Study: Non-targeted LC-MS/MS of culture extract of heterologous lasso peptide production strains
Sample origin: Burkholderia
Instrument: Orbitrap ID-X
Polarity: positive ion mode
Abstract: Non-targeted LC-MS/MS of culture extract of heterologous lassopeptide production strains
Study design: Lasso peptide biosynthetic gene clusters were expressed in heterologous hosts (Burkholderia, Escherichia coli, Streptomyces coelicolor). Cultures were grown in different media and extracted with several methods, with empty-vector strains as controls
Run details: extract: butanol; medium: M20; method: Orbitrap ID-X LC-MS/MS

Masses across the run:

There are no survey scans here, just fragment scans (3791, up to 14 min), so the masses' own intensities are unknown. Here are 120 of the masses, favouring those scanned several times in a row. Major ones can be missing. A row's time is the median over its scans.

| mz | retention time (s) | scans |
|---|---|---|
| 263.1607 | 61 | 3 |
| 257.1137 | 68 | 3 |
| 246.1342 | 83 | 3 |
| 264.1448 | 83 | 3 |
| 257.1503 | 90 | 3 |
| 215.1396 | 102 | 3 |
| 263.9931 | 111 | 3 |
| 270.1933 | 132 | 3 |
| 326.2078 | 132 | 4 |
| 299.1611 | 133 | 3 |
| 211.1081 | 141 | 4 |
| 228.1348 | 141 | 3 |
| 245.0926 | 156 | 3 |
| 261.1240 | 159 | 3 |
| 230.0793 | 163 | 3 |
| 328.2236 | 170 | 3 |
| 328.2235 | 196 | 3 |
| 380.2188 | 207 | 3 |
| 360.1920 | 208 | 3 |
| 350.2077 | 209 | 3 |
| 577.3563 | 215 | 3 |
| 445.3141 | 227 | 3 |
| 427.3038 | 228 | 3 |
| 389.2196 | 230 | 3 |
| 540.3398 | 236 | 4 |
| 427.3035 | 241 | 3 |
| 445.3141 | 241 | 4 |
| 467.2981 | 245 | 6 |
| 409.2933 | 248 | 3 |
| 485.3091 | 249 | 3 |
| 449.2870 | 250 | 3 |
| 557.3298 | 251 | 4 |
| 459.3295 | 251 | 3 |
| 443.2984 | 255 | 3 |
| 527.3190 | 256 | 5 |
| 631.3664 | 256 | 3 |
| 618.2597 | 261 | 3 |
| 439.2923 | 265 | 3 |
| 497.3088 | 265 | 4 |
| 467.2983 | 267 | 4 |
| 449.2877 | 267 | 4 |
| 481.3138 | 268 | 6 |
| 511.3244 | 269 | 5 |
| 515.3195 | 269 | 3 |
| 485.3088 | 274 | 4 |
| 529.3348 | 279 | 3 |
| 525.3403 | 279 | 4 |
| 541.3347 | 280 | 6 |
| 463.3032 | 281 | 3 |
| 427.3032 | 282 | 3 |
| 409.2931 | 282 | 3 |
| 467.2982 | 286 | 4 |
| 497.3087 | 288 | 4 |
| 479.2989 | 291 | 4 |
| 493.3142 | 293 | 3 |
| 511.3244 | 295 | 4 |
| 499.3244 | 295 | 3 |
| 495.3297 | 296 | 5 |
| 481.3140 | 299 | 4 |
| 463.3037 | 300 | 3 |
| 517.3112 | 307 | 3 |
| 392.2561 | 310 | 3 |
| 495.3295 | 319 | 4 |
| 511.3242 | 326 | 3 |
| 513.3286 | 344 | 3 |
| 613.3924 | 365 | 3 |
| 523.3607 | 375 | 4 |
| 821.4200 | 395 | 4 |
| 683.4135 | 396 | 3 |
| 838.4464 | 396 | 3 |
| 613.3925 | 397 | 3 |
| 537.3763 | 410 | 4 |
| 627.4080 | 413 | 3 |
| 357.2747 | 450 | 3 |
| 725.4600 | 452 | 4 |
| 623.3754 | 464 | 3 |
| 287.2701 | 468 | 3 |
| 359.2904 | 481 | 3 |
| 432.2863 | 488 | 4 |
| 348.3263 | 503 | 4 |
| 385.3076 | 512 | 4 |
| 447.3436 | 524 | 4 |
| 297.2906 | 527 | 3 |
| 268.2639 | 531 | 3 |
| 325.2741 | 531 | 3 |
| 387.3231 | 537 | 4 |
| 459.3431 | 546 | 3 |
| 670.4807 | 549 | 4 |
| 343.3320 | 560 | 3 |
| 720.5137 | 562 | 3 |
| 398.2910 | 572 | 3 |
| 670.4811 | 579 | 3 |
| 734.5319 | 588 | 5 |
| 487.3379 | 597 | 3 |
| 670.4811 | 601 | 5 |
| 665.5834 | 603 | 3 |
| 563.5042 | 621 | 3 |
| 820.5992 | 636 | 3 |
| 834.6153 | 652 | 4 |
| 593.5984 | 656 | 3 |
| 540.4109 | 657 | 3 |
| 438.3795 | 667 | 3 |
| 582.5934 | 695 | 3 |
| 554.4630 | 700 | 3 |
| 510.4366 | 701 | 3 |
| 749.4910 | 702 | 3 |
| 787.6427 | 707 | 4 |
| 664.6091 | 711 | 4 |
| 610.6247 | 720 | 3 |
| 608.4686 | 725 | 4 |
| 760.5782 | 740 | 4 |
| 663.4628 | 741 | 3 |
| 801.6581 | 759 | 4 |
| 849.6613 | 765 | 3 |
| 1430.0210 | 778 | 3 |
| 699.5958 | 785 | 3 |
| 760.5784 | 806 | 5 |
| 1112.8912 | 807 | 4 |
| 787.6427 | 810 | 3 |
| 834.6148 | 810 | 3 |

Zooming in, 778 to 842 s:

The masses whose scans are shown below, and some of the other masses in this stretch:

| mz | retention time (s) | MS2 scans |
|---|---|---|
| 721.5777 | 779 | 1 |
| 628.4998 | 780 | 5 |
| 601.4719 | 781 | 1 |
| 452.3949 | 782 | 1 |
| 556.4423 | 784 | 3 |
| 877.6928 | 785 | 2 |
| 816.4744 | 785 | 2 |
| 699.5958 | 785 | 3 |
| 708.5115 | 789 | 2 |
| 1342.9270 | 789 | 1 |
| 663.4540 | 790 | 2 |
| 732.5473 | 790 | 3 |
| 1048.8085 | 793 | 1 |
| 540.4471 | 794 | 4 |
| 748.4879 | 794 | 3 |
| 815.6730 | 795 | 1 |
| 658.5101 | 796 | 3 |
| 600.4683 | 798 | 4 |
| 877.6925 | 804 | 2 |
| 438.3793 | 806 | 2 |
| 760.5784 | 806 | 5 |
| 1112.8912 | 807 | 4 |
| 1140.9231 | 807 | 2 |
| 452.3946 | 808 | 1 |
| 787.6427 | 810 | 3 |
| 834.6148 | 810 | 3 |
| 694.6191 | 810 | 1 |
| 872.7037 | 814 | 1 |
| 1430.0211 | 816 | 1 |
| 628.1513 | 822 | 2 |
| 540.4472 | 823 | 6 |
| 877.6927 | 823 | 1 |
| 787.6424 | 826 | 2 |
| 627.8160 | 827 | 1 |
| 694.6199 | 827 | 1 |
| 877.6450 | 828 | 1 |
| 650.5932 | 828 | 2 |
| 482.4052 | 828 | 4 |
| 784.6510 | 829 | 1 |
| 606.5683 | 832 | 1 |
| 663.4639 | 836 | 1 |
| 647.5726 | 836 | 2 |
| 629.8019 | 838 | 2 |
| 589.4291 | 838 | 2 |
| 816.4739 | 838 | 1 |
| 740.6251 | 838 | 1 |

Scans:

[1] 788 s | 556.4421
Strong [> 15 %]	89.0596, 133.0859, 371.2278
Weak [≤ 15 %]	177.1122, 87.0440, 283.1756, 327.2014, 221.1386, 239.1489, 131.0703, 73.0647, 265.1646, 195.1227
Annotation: [M+NH4]+ of C28H58O9; probably Octaethylene glycol monododecyl ether, CCCCCCCCCCCCOCCOCCOCCOCCOCCOCCOCCOCCO or a near isomer. Estimated probability 0.74.
Peak assignments:
371.2278 = C16H35O9+
283.1756 = C12H27O7+
177.1122 = C8H17O4+
133.0859 = C6H13O3+
89.0596 = C4H9O2+
87.0440 = C4H7O2+

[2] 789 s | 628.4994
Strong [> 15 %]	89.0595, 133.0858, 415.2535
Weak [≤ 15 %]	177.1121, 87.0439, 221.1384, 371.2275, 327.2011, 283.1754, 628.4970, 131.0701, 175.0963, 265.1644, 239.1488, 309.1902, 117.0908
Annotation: [M+NH4]+ of C32H66O10; a weak lead is CCCCCCCCCCCCCCOCCOCCOCCOCCOCCOCCOCCOCCOCCO or something close to it. Estimated probability 0.66. Likely class: Organooxygen compounds.
Peak assignments:
628.4970 = precursor
415.2535 = C18H39O10+
177.1121 = C8H17O4+
133.0858 = C6H13O3+
89.0595 = C4H9O2+
87.0439 = C4H7O2+

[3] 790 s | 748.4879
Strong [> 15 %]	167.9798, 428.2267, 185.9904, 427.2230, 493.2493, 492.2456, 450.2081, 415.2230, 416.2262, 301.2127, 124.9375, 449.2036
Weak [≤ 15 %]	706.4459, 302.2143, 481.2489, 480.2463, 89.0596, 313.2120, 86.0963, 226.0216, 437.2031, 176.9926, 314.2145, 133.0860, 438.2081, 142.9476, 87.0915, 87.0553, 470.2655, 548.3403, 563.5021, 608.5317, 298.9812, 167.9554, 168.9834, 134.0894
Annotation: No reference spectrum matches. No formula scored well. Low-mass fragments fit 133.0860 C6H13O3+, 89.0596 C4H9O2+, 86.0963 C5H12N+.

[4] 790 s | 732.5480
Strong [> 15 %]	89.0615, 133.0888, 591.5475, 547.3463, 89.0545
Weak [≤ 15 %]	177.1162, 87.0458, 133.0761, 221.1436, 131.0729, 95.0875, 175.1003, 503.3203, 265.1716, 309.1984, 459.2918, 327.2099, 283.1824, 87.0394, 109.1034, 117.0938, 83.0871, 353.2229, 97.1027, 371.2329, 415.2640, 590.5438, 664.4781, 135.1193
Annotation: Tentative composition C36H78NO13+. This scan alone may not settle the call. Much of the strong signal is not assigned to this ion.

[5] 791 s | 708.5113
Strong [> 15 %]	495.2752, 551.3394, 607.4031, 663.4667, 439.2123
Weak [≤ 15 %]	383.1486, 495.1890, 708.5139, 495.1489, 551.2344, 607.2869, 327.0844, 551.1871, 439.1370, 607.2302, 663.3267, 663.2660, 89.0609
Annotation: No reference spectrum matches. Ranked ion formulas (unconfirmed): C46H66N3O3+, score 0.10.

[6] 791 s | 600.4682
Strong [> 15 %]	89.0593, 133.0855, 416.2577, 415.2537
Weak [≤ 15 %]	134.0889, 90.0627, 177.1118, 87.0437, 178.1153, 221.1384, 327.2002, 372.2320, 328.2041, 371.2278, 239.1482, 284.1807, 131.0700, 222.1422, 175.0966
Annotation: [M+NH4]+ of C30H62O10; probably Polidocanol, CCCCCCCCCCCCOCCOCCOCCOCCOCCOCCOCCOCCOCCO or a near isomer. Estimated probability 0.71.
Peak assignments:
415.2537 = C18H39O10+
177.1118 = C8H17O4+
133.0855 = C6H13O3+
89.0593 = C4H9O2+
87.0437 = C4H7O2+

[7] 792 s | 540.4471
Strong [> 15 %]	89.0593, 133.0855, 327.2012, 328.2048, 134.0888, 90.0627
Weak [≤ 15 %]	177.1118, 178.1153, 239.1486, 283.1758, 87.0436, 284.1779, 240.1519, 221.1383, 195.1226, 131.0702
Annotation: [M+NH4]+ of C28H58O8; a weak lead is CCCCCCCCCCCCCCOCCOCCOCCOCCOCCOCCOCCO or something close to it. Estimated probability 0.58. Likely class: Organooxygen compounds.
Peak assignments:
327.2012 = C14H31O8+

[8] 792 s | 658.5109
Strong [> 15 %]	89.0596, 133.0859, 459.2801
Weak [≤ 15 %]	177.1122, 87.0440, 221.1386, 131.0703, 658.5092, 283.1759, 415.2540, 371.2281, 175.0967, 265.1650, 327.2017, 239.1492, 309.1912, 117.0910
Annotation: C33H72NO11+; most likely C33H68O11 as [M+NH4]+. No structure assigned. Estimated probability 0.78.
Possible structures for C33H68O11 [M+NH4]+ (probability):
C13-Alcohol-10-ethoxylate, CCCCCCCCCCCCCOCCOCCOCCOCCOCCOCCOCCOCCOCCOCCO (23%)
CCCCCCCCCCCC(C)OCCOCCOCCOCCOCCOCCOCCOCCOCCOCCO (20%)
CC(C)CCCCCCCCCCOCCOCCOCCOCCOCCOCCOCCOCCOCCOCCO (5%)
something else (52%)
Peak assignments:
658.5092 = precursor
459.2801 = C20H43O11+
177.1122 = C8H17O4+
133.0859 = C6H13O3+
89.0596 = C4H9O2+
87.0440 = C4H7O2+

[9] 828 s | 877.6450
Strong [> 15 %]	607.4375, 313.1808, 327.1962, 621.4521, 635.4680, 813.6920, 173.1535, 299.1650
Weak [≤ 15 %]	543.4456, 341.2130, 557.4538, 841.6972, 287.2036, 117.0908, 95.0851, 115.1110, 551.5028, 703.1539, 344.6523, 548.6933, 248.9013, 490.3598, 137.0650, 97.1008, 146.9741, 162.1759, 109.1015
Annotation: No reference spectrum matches. No formula scored well. Low-mass fragments fit 117.0908 C6H13O2+, 95.0851 C7H11+.

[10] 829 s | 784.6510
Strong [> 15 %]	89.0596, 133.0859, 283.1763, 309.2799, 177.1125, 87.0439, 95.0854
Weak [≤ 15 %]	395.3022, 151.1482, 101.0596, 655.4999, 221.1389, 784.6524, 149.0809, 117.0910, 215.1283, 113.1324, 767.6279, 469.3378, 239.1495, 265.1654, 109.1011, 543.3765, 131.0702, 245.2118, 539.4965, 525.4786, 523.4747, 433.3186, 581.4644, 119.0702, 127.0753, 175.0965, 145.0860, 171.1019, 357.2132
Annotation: C42H90NO11+; most likely C42H86O11 as [M+NH4]+. No structure assigned. Estimated probability 0.78.
Peak assignments:
784.6524 = precursor
767.6279 = C42H87O11+
655.4999 = C34H71O11+
581.4644 = C31H65O9+
469.3378 = C23H49O9+
395.3022 = C23H41NO4+•
357.2132 = C15H33O9+
309.2799 = C20H37O2+
283.1763 = C12H27O7+
265.1654 = C12H25O6+
245.2118 = C14H29O3+
239.1495 = C10H23O6+
215.1283 = C11H19O4+
175.0965 = C8H15O4+
171.1019 = C9H15O3+
151.1482 = C11H19+
149.0809 = C6H13O4+
145.0860 = C7H13O3+
131.0702 = C6H11O3+
127.0753 = C7H11O2+
119.0702 = C5H11O3+
117.0910 = C6H13O2+
113.1324 = C8H17+
109.1011 = C8H13+
101.0596 = C5H9O2+
95.0854 = C7H11+
87.0439 = C4H7O2+

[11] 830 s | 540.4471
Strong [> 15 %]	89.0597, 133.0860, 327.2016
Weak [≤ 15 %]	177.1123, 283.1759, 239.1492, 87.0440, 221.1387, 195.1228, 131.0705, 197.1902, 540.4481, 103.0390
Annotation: [M+NH4]+ of C28H58O8; a weak lead is CCCCCCCCCCCCCCOCCOCCOCCOCCOCCOCCOCCO or something close to it. Estimated probability 0.61. Likely class: Organooxygen compounds.
Peak assignments:
540.4481 = precursor
327.2016 = C14H31O8+
283.1759 = C12H27O7+
239.1492 = C10H23O6+

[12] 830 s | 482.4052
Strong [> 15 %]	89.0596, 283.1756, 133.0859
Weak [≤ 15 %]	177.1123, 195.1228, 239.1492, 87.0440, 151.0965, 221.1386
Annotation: C25H56NO7+; most likely C25H52O7 as [M+NH4]+. No structure assigned. Estimated probability 0.89.
Possible structures for C25H52O7 [M+NH4]+ (probability):
CCCCCCCCCCCCCOCCOCCOCCOCCOCCOCCO (27%)
CCCCCCCCCCCC(C)OCCOCCOCCOCCOCCOCCO (in silico) (8%)
something else (65%)
Peak assignments:
283.1756 = C12H27O7+
239.1492 = C10H23O6+
195.1228 = C8H19O5+

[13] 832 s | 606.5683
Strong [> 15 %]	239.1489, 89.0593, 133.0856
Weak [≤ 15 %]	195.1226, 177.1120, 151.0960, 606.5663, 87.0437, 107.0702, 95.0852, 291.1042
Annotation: Tentative composition C35H76NO6+. Estimated probability 0.67.
Possible structures for C35H72O6 [M+NH4]+ (probability):
CCCCCCCCCCCCCCCCCCCCCCCCCOCCOCCOCCOCCOCCO (in silico) (17%)
something else (83%)
Peak assignments:
606.5663 = precursor
239.1489 = C10H23O6+
195.1226 = C8H19O5+
151.0960 = C6H15O4+

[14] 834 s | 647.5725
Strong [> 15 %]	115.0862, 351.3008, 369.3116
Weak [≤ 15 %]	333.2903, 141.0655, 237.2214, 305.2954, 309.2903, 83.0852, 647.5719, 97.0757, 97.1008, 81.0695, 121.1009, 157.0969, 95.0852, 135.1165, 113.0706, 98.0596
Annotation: Tentative composition C40H75N2O4+. Estimated probability 0.51.
Peak assignments:
647.5719 = precursor
369.3116 = C21H41N2O3+
351.3008 = C21H39N2O2+
333.2903 = C21H37N2O+
141.0655 = C6H9N2O2+
115.0862 = C5H11N2O+

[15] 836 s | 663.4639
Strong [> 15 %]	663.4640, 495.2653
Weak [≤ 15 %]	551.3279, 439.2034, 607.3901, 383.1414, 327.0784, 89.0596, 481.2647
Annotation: Tentative composition C33H68NaO11+. Another ion of the same compound would help confirm this.

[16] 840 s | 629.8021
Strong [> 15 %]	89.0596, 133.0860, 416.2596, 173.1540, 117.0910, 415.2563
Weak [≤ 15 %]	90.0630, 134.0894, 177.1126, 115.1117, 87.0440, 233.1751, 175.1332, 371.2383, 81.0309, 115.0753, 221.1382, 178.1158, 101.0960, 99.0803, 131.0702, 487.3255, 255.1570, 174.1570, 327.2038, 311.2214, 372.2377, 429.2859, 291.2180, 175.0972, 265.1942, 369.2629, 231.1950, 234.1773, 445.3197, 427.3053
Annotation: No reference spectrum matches. No formula scored well. Low-mass fragments fit 173.1540 C10H21O2+, 133.0860 C6H13O3+, 117.0910 C6H13O2+, 115.1117 C7H15O+, 89.0596 C4H9O2+, 87.0440 C4H7O2+. Possible markers: 133.0860 (polyethylene glycol unit), 89.0596 (polyethylene glycol unit).

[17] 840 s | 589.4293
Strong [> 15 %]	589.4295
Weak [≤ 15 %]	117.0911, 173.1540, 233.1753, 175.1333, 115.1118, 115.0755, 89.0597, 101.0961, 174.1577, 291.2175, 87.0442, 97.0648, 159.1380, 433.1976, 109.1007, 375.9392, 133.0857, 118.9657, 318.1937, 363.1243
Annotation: Tentative composition C30H62NaO9+. Another ion of the same compound would help confirm this. Estimated probability 0.72.
Peak assignments:
589.4295 = precursor
291.2175 = C15H31O5+
233.1753 = C12H25O4+
175.1333 = C9H19O3+
173.1540 = C10H21O2+
159.1380 = C9H19O2+
133.0857 = C6H13O3+
117.0911 = C6H13O2+
115.1118 = C7H15O+
115.0755 = C6H11O2+
109.1007 = C8H13+
101.0961 = C6H13O+
97.0648 = C6H9O+
89.0597 = C4H9O2+
87.0442 = C4H7O2+

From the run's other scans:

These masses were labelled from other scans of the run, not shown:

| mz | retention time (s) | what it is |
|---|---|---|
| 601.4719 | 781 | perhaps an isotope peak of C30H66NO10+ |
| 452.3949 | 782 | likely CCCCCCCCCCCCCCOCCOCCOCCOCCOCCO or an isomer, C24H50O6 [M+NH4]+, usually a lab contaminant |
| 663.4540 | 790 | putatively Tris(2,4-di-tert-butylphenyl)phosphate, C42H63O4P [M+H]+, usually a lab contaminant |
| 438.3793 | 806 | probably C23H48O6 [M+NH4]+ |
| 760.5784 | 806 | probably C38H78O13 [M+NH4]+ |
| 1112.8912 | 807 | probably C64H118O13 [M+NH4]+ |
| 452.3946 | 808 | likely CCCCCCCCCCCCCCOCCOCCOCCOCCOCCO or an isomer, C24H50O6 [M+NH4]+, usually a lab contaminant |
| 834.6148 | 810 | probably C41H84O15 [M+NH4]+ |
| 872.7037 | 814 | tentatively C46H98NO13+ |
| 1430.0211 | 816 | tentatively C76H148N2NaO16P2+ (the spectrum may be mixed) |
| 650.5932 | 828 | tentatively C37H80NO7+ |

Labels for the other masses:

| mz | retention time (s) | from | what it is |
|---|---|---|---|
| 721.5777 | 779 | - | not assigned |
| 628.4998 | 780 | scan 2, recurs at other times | tentatively CCCCCCCCCCCCCCOCCOCCOCCOCCOCCOCCOCCOCCOCCO or an isomer, C32H66O10 [M+NH4]+, usually a lab contaminant (perhaps background, or a peak's tail) |
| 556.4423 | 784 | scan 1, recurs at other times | likely Octaethylene glycol monododecyl ether or an isomer, C28H58O9 [M+NH4]+, usually a lab contaminant (perhaps background, or a peak's tail) |
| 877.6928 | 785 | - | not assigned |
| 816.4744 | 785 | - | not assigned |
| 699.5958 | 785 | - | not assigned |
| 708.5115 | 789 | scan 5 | not assigned |
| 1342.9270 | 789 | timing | probably [2M+NH4]+ of the molecule that gives 663.4540 (putatively Tris(2,4-di-tert-butylphenyl)phosphate), usually a lab contaminant |
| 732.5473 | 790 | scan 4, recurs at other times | tentatively C36H78NO13+ (the spectrum may be mixed) (perhaps background, or a peak's tail) |
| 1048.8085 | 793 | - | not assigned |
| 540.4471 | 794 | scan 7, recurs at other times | tentatively CCCCCCCCCCCCCCOCCOCCOCCOCCOCCOCCOCCO or an isomer, C28H58O8 [M+NH4]+, usually a lab contaminant (perhaps background, or a peak's tail) |
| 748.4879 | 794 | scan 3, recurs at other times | not assigned (perhaps background, or a peak's tail) |
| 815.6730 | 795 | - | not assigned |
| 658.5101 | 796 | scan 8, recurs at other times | probably C33H68O11 [M+NH4]+ (perhaps background, or a peak's tail) |
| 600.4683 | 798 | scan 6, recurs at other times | likely Polidocanol or an isomer, C30H62O10 [M+NH4]+, usually a lab contaminant (perhaps background, or a peak's tail) |
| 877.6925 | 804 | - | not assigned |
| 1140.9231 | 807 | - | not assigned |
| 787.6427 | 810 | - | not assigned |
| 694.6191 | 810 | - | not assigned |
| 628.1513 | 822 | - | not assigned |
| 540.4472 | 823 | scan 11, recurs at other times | tentatively CCCCCCCCCCCCCCOCCOCCOCCOCCOCCOCCOCCO or an isomer, C28H58O8 [M+NH4]+, usually a lab contaminant (perhaps background, or a peak's tail) |
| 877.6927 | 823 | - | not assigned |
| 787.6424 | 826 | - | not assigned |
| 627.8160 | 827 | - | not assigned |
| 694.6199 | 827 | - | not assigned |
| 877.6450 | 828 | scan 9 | not assigned |
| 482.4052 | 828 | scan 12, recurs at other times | probably C25H52O7 [M+NH4]+ (perhaps background, or a peak's tail) |
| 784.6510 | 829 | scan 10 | probably C42H86O11 [M+NH4]+ |
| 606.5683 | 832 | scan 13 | tentatively C35H76NO6+ |
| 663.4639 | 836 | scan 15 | tentatively C33H68NaO11+ |
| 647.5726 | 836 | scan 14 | tentatively C40H75N2O4+ |
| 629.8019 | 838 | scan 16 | not assigned |
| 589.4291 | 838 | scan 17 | tentatively C30H62NaO9+ |
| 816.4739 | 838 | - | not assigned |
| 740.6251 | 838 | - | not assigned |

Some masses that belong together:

- At 790 s, 2 masses probably come from one molecule, putatively Tris(2,4-di-tert-butylphenyl)phosphate (C42H63O4P), usually a lab contaminant: 663.4540 [M+H]+ and 1342.9270 [2M+NH4]+.